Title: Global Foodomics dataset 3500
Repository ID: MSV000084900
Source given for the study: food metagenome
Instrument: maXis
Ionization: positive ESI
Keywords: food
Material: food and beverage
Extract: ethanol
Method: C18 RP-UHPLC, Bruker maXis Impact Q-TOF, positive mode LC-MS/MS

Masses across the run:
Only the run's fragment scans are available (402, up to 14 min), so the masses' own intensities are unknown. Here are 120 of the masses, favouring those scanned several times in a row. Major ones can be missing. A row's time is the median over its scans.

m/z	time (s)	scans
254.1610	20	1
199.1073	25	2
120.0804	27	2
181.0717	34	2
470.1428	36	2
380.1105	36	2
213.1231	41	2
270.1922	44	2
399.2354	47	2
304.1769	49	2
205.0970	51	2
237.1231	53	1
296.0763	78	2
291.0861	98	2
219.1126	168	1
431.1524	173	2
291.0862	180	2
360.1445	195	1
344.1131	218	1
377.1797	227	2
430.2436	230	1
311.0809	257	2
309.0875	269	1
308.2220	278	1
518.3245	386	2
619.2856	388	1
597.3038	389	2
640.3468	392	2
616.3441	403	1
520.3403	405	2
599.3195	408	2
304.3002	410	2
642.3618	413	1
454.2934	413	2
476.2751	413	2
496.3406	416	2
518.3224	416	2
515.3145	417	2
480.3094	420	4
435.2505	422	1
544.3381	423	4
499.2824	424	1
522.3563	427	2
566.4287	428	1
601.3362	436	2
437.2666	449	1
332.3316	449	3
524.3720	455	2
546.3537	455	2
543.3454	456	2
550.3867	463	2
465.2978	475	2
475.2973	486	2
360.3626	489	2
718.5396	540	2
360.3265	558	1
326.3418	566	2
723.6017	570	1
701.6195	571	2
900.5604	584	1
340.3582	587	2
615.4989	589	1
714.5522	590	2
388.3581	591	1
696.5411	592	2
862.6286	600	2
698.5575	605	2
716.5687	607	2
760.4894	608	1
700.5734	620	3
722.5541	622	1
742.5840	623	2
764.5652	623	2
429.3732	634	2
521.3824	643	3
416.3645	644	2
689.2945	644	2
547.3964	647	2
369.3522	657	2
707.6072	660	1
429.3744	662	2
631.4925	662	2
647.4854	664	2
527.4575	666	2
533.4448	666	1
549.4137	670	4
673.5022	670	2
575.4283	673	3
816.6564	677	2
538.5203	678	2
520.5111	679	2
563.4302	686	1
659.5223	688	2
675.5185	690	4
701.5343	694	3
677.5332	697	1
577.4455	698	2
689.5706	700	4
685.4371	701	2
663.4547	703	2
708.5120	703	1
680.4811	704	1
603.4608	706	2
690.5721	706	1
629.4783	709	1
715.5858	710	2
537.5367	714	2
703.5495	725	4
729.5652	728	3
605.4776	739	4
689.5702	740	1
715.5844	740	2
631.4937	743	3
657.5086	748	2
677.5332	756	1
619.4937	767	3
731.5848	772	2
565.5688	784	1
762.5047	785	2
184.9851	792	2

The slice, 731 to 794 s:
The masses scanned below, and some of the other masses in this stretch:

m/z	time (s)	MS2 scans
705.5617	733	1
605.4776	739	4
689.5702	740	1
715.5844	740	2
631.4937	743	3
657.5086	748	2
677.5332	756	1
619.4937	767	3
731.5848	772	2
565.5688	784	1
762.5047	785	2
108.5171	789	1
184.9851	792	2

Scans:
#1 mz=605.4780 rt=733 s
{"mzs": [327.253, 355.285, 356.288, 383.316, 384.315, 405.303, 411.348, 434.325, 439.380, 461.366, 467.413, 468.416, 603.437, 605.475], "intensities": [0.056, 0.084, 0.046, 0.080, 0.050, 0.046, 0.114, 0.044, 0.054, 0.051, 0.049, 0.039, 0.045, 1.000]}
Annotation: The ion is C35H66NaO6+. A better scan would help confirm this.

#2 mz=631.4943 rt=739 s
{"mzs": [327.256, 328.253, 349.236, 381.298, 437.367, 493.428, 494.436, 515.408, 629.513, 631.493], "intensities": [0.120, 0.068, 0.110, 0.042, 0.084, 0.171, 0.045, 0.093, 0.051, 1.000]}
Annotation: Best ion formula, uncertain: C37H68NaO6+. A better scan would help confirm this.

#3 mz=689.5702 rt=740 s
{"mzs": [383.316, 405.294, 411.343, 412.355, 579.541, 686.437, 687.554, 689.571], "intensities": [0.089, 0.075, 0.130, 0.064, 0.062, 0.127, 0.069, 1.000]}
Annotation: C41H78NaO6+; most likely C41H78O6 as [M+Na]+. No structure assigned.

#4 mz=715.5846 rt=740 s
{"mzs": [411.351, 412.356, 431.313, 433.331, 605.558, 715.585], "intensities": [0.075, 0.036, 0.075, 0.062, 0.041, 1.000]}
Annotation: The ion is C43H80NaO6+. A better scan would help confirm this.

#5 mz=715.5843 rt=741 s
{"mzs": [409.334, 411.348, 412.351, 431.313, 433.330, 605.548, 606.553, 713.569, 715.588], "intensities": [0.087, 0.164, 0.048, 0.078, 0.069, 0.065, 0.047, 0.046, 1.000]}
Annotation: Best ion formula, uncertain: C43H80NaO6+.
Peaks:
- 411.348: C25H47O4+
- 431.313: C25H44NaO4+
- 715.588: precursor

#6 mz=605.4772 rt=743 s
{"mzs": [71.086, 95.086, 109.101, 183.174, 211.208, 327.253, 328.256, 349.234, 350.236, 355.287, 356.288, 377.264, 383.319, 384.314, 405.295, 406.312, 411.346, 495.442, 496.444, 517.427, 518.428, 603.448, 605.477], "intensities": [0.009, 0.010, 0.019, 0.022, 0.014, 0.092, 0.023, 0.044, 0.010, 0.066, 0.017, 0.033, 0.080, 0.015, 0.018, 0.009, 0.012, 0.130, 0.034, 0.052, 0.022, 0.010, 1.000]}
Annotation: Best ion formula, uncertain: C35H66NaO6+.
Peaks:
- 95.086: C7H11+
- 109.101: C8H13+
- 183.174: C12H23O+
- 327.253: C19H35O4+
- 349.234: C19H34NaO4+
- 377.264: C21H38NaO4+
- 405.295: C23H42NaO4+
- 411.346: C25H47O4+
- 495.442: C31H59O4+
- 605.477: precursor

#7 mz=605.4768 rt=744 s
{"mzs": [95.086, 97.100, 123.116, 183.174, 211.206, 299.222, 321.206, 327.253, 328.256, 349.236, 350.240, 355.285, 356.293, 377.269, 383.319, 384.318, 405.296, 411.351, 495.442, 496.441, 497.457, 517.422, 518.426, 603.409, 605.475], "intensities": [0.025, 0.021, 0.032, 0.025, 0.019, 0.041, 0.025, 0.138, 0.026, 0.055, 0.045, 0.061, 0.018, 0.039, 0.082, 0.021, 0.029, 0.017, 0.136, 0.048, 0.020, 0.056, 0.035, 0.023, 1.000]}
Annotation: Best ion formula, uncertain: C35H66NaO6+.
Peaks:
- 95.086: C7H11+
- 123.116: C9H15+
- 183.174: C12H23O+
- 211.206: C14H27O+
- 299.222: C17H31O4+
- 321.206: C19H29O4+
- 327.253: C19H35O4+
- 349.236: C19H34NaO4+
- 405.296: C23H42NaO4+
- 495.442: C31H59O4+
- 497.457: C31H61O4+
- 605.475: precursor

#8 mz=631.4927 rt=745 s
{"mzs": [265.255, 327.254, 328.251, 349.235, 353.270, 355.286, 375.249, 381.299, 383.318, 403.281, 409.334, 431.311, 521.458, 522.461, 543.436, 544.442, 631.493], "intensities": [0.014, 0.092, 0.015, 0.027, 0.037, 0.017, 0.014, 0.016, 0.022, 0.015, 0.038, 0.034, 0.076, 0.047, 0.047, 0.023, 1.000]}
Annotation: The ion is C37H68NaO6+. Confidence 1.00.
Peaks:
- 375.249: C21H36NaO4+
- 381.299: C23H41O4+
- 403.281: C23H40NaO4+
- 431.311: C25H44NaO4+
- 521.458: C33H61O4+
- 543.436: C33H60NaO4+
- 631.493: precursor

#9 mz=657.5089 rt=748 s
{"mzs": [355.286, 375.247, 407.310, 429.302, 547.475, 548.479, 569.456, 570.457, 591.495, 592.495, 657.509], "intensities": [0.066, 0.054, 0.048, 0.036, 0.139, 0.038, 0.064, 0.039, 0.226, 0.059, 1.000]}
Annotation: The ion is C39H70NaO6+. A better scan would help confirm this.

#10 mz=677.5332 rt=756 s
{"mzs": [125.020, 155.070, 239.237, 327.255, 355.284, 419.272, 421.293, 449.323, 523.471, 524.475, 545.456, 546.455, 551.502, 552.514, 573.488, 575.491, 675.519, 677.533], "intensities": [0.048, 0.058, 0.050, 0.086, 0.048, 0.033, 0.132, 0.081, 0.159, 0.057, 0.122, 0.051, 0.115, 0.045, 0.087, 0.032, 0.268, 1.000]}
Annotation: Best ion formula, uncertain: C39H74NaO7+. Confidence 0.80. Class: Glycerolipids.
Peaks:
- 125.020: C4H6NaO3+
- 155.070: C8H11O3+
- 239.237: C16H31O+
- 355.284: C21H39O4+
- 421.293: C23H42NaO5+
- 449.323: C25H46NaO5+
- 573.488: C37H65O4+
- 677.533: precursor

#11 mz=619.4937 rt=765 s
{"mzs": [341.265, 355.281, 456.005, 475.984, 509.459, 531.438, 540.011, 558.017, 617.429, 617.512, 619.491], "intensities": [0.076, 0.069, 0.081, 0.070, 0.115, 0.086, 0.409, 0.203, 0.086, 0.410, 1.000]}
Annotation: The ion is C36H68NaO6+.

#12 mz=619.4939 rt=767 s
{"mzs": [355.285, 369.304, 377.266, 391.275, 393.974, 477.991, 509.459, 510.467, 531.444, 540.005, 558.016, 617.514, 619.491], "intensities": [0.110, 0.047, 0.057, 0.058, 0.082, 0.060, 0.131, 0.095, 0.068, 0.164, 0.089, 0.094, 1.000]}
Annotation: The ion is C36H68NaO6+.

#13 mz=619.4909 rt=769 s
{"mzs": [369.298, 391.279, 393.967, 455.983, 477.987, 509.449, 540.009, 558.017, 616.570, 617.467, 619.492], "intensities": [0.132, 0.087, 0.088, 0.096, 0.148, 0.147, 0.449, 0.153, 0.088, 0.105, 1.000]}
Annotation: The ion is C36H68NaO6+.

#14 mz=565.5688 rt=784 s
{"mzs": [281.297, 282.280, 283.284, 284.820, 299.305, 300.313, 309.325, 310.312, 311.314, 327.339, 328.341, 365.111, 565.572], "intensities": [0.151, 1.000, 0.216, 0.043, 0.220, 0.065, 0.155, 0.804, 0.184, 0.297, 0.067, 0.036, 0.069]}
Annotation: The ion is C36H73N2O2+. A better scan would help confirm this.

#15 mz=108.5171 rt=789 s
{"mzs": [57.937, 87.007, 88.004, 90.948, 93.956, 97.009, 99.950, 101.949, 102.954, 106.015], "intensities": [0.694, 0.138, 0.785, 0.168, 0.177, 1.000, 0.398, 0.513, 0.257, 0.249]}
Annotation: Reads as inorganic or metal-containing ion. A better scan would help confirm this. Confidence 0.77.

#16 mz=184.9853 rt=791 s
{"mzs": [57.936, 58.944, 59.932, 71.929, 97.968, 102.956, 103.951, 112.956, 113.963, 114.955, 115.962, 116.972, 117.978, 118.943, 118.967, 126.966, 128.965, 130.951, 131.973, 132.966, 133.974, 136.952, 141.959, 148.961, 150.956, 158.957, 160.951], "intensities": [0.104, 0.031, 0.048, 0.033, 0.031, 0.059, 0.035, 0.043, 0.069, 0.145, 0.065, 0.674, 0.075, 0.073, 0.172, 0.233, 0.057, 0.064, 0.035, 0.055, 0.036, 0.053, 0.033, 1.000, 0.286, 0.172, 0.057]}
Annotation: Reads as inorganic or metal-containing ion. Confidence 0.80.

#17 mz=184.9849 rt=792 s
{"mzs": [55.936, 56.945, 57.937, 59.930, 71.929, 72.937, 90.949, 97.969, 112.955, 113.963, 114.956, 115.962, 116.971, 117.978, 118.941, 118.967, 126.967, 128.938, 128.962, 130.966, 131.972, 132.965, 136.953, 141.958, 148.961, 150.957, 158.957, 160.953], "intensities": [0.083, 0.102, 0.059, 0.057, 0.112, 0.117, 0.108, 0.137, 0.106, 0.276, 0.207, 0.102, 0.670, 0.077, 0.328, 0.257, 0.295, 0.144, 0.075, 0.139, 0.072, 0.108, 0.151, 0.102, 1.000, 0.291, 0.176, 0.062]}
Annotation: Reads as inorganic or metal-containing ion. Confidence 0.80.

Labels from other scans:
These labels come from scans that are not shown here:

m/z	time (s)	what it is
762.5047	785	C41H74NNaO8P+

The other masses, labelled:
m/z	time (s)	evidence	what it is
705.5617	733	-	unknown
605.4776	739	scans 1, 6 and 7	probably C35H66NaO6+
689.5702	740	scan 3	probably C41H78O6 [M+Na]+
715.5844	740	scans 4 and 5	probably C43H80NaO6+
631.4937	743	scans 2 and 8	tentatively C37H68NaO6+
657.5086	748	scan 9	probably C39H70NaO6+
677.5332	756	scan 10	tentatively C39H74NaO7+
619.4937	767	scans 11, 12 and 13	probably C36H68NaO6+
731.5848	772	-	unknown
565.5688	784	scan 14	probably C36H73N2O2+
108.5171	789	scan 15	probably an inorganic or metal-containing ion
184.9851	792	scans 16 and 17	probably an inorganic or metal-containing ion